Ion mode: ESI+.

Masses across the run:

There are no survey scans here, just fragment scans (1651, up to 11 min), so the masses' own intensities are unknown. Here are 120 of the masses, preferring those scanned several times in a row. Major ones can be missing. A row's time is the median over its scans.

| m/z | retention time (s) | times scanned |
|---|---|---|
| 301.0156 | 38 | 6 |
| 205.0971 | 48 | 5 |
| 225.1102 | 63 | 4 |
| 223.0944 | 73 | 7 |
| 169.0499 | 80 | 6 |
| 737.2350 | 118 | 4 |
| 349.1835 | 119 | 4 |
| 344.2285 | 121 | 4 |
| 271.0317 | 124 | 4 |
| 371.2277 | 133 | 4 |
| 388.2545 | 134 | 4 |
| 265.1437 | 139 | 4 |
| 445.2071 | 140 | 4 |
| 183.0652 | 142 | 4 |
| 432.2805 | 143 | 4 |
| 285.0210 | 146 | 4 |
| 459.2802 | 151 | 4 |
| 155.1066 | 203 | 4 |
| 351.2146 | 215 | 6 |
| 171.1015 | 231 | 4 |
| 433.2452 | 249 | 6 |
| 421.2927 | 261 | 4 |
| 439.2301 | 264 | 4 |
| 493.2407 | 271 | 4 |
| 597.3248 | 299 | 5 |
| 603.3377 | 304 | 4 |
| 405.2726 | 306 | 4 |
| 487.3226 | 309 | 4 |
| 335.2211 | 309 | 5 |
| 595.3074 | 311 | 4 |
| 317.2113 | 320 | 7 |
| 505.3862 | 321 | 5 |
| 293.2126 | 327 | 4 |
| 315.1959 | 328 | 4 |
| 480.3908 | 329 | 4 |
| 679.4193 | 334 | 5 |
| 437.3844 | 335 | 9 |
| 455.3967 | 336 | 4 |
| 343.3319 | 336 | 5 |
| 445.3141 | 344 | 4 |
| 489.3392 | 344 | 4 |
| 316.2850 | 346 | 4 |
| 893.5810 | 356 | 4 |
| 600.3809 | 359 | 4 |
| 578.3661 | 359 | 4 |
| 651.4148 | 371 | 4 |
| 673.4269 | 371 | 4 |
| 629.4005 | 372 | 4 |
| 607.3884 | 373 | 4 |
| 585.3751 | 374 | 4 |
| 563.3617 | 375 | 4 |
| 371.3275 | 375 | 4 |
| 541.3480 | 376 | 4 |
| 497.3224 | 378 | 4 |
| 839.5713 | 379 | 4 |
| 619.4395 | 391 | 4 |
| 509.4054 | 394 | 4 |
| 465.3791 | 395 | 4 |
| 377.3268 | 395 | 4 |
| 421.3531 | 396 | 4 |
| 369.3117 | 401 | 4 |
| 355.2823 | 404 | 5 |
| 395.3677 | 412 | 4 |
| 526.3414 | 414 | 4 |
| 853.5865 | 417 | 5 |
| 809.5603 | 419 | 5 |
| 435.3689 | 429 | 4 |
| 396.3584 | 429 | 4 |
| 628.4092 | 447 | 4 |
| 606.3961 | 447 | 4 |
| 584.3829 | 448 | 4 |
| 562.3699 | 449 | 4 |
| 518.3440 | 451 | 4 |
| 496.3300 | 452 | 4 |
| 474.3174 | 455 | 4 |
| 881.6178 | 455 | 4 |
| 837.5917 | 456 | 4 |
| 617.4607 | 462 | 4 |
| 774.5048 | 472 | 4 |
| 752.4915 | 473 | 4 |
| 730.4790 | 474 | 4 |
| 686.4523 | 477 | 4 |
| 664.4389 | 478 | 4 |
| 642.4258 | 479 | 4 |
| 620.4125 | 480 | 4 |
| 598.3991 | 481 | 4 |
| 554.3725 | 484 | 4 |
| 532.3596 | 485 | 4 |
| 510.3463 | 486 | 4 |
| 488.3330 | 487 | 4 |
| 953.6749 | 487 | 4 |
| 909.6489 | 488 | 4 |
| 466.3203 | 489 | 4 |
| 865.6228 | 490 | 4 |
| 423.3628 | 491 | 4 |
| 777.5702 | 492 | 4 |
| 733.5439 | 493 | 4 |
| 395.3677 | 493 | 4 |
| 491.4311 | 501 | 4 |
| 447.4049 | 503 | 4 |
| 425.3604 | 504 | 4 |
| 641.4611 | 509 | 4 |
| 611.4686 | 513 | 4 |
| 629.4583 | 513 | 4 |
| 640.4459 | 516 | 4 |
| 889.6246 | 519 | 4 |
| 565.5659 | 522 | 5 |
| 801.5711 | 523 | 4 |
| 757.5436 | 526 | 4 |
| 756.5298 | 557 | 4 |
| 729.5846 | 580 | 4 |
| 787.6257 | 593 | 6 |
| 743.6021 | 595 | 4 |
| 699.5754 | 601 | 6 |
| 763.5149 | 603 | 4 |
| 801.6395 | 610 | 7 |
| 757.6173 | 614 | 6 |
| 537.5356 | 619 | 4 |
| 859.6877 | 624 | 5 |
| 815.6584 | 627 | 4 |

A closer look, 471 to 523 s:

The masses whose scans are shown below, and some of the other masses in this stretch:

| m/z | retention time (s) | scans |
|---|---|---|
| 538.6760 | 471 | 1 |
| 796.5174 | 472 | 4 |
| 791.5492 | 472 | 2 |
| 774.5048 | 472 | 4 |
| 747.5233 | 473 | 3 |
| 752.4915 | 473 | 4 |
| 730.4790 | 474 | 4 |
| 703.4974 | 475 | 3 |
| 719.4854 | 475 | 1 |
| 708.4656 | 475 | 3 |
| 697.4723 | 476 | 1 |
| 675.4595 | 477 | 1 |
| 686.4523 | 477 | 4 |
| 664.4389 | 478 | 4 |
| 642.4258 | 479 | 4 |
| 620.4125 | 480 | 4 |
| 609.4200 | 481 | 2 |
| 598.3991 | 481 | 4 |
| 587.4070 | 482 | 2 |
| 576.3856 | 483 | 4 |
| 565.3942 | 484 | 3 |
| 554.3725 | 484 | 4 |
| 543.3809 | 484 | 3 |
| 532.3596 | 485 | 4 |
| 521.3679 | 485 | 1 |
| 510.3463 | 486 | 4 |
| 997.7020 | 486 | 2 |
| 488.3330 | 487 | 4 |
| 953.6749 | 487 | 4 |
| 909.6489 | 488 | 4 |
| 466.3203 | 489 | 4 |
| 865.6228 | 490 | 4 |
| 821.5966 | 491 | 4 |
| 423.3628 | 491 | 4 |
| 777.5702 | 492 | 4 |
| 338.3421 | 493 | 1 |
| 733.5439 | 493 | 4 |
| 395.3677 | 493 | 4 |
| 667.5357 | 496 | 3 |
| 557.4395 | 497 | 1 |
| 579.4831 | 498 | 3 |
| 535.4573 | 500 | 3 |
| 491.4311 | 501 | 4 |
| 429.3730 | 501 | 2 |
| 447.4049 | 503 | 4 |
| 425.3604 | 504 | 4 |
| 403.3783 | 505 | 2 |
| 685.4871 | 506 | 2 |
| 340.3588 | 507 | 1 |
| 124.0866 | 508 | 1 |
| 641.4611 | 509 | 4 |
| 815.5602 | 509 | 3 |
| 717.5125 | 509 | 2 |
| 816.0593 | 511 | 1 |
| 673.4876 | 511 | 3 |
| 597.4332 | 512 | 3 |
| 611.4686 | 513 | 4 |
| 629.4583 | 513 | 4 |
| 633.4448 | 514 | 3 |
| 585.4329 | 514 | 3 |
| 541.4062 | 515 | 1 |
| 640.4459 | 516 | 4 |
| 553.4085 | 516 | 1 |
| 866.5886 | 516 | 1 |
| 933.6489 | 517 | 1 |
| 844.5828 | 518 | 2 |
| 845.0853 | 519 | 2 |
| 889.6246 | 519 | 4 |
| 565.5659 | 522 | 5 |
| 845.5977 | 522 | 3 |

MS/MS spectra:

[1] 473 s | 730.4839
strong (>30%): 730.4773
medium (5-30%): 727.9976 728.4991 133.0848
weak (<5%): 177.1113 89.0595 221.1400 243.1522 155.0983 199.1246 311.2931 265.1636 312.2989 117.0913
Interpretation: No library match. Formula: undetermined. Small ions: 117.0913 C6H13O2+, 89.0595 C4H9O2+. Often a marker: 89.0595 (polyethylene glycol unit); isomers are possible.

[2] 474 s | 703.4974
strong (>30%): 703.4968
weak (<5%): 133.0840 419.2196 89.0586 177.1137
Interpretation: Tentative composition C36H72NaO11+. A better scan would help confirm this.

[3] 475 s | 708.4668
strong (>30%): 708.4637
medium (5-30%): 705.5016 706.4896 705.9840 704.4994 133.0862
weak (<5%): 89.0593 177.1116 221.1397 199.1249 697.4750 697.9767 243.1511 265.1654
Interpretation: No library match. Formula: undetermined. Small ions: 89.0593 C4H9O2+. Often a marker: 89.0593 (polyethylene glycol unit); isomers are possible.

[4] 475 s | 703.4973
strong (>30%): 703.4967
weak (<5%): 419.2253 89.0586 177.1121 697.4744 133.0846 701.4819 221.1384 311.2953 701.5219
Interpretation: Likely formula C36H72O11 ([M+Na]+, ion C36H72NaO11+). Confidence 0.80. Class: Fatty Acyls. A better scan would help confirm this.
Structure candidates for C36H72O11 [M+Na]+, most likely first: 35% CCCCCCCCCCCCCCCCCC(=O)OCCOCCOCCOCCOCCOCCOCCOCCOCCO; 65% not listed
Assigned peaks: m/z 703.4967 precursor; m/z 419.2253 C18H36NaO9+; m/z 311.2953 C20H39O2+; m/z 221.1384 C10H21O5+; m/z 89.0586 C4H9O2+

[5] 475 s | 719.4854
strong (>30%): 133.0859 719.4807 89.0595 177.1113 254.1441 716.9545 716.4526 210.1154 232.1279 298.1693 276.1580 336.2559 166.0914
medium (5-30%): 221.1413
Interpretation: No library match. Formula: undetermined. Small ions: 89.0595 C4H9O2+. Often a marker: 89.0595 (polyethylene glycol unit); isomers are possible.

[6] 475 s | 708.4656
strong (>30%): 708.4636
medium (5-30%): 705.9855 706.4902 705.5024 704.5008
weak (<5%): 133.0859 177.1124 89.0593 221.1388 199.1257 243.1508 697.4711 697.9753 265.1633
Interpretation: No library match. Formula: undetermined. Small ions: 89.0593 C4H9O2+. Often a marker: 89.0593 (polyethylene glycol unit); isomers are possible.

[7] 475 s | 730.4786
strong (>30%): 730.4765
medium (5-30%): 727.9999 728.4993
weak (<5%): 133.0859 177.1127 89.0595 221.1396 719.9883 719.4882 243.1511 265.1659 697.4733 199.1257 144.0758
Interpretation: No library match. Formula: undetermined. Small ions: 144.0758 C5H10N3O2+, 89.0595 C4H9O2+. Often a marker: 89.0595 (polyethylene glycol unit); isomers are possible.

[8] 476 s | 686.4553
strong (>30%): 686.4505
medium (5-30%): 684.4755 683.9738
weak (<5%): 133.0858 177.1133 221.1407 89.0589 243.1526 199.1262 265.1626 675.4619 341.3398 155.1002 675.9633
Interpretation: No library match. Formula: undetermined. Small ions: 89.0589 C4H9O2+. Often a marker: 89.0589 (polyethylene glycol unit); isomers are possible.

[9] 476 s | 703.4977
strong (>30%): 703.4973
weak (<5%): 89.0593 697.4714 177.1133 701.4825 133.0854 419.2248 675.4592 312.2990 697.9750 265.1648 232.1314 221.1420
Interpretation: Tentative composition C36H72NaO11+. A better scan would help confirm this.

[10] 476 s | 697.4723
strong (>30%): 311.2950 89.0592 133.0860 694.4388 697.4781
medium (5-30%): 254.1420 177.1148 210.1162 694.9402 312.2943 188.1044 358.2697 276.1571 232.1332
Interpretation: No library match. Formula: undetermined. Small ions: 89.0592 C4H9O2+. Often a marker: 89.0592 (polyethylene glycol unit); isomers are possible.

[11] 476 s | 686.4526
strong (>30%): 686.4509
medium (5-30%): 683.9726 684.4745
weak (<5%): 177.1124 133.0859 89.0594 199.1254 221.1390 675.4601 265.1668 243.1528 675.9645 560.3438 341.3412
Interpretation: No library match. Formula: undetermined. Small ions: 89.0594 C4H9O2+. Often a marker: 89.0594 (polyethylene glycol unit); isomers are possible.

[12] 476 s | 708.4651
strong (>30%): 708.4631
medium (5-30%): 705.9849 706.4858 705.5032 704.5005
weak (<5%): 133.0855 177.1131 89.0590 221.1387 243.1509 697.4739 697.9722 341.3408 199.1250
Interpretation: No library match. Formula: undetermined. Small ions: 89.0590 C4H9O2+. Often a marker: 89.0590 (polyethylene glycol unit); isomers are possible.

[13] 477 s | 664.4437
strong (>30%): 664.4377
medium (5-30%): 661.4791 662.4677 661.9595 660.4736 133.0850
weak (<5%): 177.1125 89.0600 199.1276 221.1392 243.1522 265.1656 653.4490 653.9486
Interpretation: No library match. Formula: undetermined. Small ions: 89.0600 C4H9O2+. Often a marker: 89.0600 (polyethylene glycol unit); isomers are possible.

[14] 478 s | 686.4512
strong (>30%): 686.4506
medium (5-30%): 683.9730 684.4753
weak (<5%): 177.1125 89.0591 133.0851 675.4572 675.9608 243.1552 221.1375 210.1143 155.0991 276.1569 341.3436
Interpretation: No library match. Formula: undetermined. Small ions: 89.0591 C4H9O2+. Often a marker: 89.0591 (polyethylene glycol unit); isomers are possible.

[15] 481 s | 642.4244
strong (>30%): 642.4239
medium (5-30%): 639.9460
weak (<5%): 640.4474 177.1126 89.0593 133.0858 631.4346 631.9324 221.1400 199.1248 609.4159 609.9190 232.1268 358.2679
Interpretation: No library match. Formula: undetermined. Small ions: 89.0593 C4H9O2+. Often a marker: 89.0593 (polyethylene glycol unit); isomers are possible.

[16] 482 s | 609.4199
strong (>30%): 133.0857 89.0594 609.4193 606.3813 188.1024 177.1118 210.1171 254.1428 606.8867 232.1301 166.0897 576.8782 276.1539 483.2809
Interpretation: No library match. Formula: undetermined. Small ions: 89.0594 C4H9O2+. Often a marker: 89.0594 (polyethylene glycol unit); isomers are possible.

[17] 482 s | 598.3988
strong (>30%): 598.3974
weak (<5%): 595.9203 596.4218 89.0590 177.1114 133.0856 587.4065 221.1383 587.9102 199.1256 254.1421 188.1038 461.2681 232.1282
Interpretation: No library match. Formula: undetermined. Small ions: 89.0590 C4H9O2+. Often a marker: 89.0590 (polyethylene glycol unit); isomers are possible.

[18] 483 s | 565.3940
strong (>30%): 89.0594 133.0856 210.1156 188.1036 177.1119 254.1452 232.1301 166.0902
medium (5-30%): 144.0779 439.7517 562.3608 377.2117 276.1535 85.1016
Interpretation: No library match. Formula: undetermined. Small ions: 89.0594 C4H9O2+, 85.1016 C6H13+. Often a marker: 89.0594 (polyethylene glycol unit); isomers are possible.

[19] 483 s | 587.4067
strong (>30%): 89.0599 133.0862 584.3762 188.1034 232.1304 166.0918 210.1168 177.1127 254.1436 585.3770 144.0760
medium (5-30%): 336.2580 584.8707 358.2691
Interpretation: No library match. Formula: undetermined. Small ions: 144.0760 C5H10N3O2+, 89.0599 C4H9O2+. Often a marker: 89.0599 (polyethylene glycol unit); isomers are possible.

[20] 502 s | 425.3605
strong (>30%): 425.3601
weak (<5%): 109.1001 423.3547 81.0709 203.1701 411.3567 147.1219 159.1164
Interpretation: Composition C24H50NaO4+; not identified further. Another ion of the same compound would help confirm this.

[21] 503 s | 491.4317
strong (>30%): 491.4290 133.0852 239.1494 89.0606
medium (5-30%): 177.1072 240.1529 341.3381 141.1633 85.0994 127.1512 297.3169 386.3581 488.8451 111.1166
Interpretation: Likely formula C28H58O6 ([M+H]+, ion C28H59O6+).

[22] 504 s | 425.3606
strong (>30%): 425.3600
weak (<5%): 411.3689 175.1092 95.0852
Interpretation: Likely formula C24H50O4 ([M+Na]+, ion C24H50NaO4+). Another ion of the same compound would help confirm this. Confidence 0.77.
Assigned peaks: m/z 425.3600 precursor; m/z 95.0852 C7H11+

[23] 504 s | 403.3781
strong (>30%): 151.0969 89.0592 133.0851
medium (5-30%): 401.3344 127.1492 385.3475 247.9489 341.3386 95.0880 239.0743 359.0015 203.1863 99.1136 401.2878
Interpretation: Elutes with scan 22, and the two masses fit one molecule, C24H50O4, as [M+Na]+ there and [M+H]+ here. That would make the ion C24H51O4+.
Structure candidates for C24H50O4 [M+H]+, most likely first: 35% 2-[2-(2-octadecoxyethoxy)ethoxy]ethanol, CCCCCCCCCCCCCCCCCCOCCOCCOCCO; 65% not listed
Assigned peaks: m/z 151.0969 C6H15O4+

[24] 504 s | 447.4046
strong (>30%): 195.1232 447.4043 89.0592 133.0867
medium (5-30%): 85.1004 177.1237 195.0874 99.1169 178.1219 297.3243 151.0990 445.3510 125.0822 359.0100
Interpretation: Likely formula C26H54O5 ([M+H]+, ion C26H55O5+). Confidence 0.88.
Structure candidates for C26H54O5 [M+H]+, most likely first: 49% 2-[2-[2-(2-octadecoxyethoxy)ethoxy]ethoxy]ethanol, CCCCCCCCCCCCCCCCCCOCCOCCOCCOCCO; 51% not listed
Assigned peaks: m/z 447.4043 precursor; m/z 195.1232 C8H19O5+; m/z 99.1169 C7H15+; m/z 85.1004 C6H13+

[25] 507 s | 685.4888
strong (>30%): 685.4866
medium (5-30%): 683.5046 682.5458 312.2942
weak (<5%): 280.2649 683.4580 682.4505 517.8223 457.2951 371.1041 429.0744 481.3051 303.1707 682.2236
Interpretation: Tentative composition C38H69O10+. A better scan would help confirm this.

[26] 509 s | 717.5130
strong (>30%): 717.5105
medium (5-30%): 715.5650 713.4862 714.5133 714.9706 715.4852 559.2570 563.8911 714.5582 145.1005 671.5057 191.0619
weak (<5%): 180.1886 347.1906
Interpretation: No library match. Formula: undetermined. Losses from the precursor: CH2O2 to 671.5057. Small ions: 145.1005 C11H13+.

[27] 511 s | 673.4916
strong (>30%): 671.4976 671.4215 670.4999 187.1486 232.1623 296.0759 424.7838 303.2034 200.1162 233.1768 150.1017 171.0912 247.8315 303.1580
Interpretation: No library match. Formula: undetermined. Small ions: 171.0912 C11H11N2+, 150.1017 C8H12N3+.

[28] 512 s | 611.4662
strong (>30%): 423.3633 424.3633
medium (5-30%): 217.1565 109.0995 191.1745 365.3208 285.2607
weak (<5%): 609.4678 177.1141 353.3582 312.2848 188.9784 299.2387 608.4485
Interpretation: Likely formula C39H62O5 ([M+H]+, ion C39H63O5+). Confidence 0.81. Class: Prenol lipids. A better scan would help confirm this.
Assigned peaks: m/z 423.3633 C30H47O+; m/z 365.3208 C27H41+

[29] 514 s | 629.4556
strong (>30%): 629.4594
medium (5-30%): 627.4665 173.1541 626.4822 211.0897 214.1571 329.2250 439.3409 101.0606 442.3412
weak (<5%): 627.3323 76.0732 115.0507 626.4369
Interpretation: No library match. Formula: undetermined. Small ions: 173.1541 C10H21O2+.

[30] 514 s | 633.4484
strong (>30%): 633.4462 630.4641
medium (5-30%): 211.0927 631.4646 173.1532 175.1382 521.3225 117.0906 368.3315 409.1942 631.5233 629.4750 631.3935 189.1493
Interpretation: Tentative composition C39H62NaO5+. Another ion of the same compound would help confirm this.

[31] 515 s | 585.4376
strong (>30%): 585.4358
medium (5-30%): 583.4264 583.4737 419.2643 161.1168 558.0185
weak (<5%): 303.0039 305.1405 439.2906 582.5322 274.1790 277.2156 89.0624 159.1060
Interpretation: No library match. Formula: undetermined. Small ions: 161.1168 C8H17O3+.

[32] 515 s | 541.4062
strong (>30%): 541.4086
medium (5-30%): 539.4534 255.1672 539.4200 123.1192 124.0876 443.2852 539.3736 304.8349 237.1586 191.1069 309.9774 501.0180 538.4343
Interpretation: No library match. Formula: undetermined.

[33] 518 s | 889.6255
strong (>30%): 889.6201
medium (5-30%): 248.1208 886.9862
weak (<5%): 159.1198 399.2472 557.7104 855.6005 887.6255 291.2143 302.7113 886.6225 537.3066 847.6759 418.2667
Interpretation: Tentative composition C46H90NaO14+. A better scan would help confirm this.

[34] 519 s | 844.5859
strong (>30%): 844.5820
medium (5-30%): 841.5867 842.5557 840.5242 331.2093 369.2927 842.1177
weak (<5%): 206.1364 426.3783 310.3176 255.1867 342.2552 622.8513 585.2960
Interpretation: Tentative composition C47H84NNaO8P+. Another ion of the same compound would help confirm this.

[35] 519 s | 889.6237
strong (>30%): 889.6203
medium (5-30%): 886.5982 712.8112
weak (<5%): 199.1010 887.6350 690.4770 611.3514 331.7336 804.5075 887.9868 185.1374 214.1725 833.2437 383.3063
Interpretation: Tentative composition C46H90NaO14+. A better scan would help confirm this.

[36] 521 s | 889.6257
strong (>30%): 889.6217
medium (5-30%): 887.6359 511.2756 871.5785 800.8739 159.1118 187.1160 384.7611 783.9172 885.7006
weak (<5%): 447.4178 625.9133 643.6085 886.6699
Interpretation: Tentative composition C46H90NaO14+. A better scan would help confirm this.

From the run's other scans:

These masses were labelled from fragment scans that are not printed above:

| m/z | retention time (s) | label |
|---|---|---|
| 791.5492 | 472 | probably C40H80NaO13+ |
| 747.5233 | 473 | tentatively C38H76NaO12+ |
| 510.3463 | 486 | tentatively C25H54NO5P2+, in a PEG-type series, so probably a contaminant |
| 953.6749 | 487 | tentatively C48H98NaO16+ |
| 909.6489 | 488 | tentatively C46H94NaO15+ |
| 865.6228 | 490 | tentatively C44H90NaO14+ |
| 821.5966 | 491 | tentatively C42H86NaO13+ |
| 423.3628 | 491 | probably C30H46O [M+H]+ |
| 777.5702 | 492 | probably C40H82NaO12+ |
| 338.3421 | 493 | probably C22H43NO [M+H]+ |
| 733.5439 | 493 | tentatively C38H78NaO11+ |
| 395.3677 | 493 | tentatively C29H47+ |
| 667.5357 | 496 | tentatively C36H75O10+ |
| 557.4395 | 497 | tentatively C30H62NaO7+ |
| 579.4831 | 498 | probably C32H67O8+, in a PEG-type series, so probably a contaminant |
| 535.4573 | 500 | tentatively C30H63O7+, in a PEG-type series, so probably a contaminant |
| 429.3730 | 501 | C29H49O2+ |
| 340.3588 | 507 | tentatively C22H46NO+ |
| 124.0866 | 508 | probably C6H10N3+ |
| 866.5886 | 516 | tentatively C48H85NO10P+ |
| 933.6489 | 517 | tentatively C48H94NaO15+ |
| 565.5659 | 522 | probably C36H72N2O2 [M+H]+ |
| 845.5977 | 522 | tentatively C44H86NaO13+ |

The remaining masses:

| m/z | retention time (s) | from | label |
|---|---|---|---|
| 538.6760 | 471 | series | probably an ethoxylated polymer, one of a series with steps of C2H4O |
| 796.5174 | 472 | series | probably an ethoxylated polymer, one of a series with steps of C2H4O |
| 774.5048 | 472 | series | probably an ethoxylated polymer, one of a series with steps of C2H4O |
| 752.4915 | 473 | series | probably an ethoxylated polymer, one of a series with steps of C2H4O |
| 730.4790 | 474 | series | probably an ethoxylated polymer, one of a series with steps of C2H4O |
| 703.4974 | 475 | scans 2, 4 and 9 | probably C36H72O11 [M+Na]+ |
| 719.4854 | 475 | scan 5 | unlabelled |
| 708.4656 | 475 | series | probably an ethoxylated polymer, one of a series with steps of C2H4O |
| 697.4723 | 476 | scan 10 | unlabelled |
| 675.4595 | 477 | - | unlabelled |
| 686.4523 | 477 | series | probably an ethoxylated polymer, one of a series with steps of C2H4O |
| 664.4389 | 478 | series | probably an ethoxylated polymer, one of a series with steps of C2H4O |
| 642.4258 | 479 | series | probably an ethoxylated polymer, one of a series with steps of C2H4O |
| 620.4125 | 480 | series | probably an ethoxylated polymer, one of a series with steps of C2H4O |
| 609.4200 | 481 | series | probably an ethoxylated polymer, one of a series with steps of C2H4O |
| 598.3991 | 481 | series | probably an ethoxylated polymer, one of a series with steps of C2H4O |
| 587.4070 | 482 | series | probably an ethoxylated polymer, one of a series with steps of C2H4O |
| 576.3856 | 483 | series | probably an ethoxylated polymer, one of a series with steps of C2H4O |
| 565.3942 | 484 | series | probably an ethoxylated polymer, one of a series with steps of C2H4O |
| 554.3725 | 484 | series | probably an ethoxylated polymer, one of a series with steps of C2H4O |
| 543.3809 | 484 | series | probably an ethoxylated polymer, one of a series with steps of C2H4O |
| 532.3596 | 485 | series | probably an ethoxylated polymer, one of a series with steps of C2H4O |
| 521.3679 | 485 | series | probably an ethoxylated polymer, one of a series with steps of C2H4O |
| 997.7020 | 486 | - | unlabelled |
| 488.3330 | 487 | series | probably an ethoxylated polymer, one of a series with steps of C2H4O |
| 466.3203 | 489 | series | probably an ethoxylated polymer, one of a series with steps of C2H4O |
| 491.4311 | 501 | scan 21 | probably C28H58O6 [M+H]+, in a PEG-type series, so probably a contaminant |
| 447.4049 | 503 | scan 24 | probably C26H54O5 [M+H]+, in a PEG-type series, so probably a contaminant |
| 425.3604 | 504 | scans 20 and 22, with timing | probably [M+Na]+ of the molecule that gives 403.3783 (C24H50O4), in a PEG-type series, so probably a contaminant |
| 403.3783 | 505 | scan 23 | probably C24H50O4 [M+H]+, in a PEG-type series, so probably a contaminant |
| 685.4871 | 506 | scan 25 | tentatively C38H69O10+ |
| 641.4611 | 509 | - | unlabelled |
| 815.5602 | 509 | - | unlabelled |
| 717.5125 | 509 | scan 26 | unlabelled |
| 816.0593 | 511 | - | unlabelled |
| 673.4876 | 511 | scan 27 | unlabelled |
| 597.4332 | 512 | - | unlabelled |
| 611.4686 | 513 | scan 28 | probably C39H62O5 [M+H]+ |
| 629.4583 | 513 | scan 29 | unlabelled |
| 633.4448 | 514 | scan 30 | tentatively C39H62NaO5+ |
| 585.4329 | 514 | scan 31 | unlabelled |
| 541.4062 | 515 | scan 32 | unlabelled |
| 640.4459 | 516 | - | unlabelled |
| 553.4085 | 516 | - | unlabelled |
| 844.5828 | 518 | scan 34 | tentatively C47H84NNaO8P+ |
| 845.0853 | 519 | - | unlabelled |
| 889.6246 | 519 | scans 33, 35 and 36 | tentatively C46H90NaO14+ |

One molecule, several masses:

- At 505 s, 2 masses probably come from one molecule, C24H50O4, in a PEG-type series, so probably a contaminant: 403.3783 [M+H]+ and 425.3604 [M+Na]+.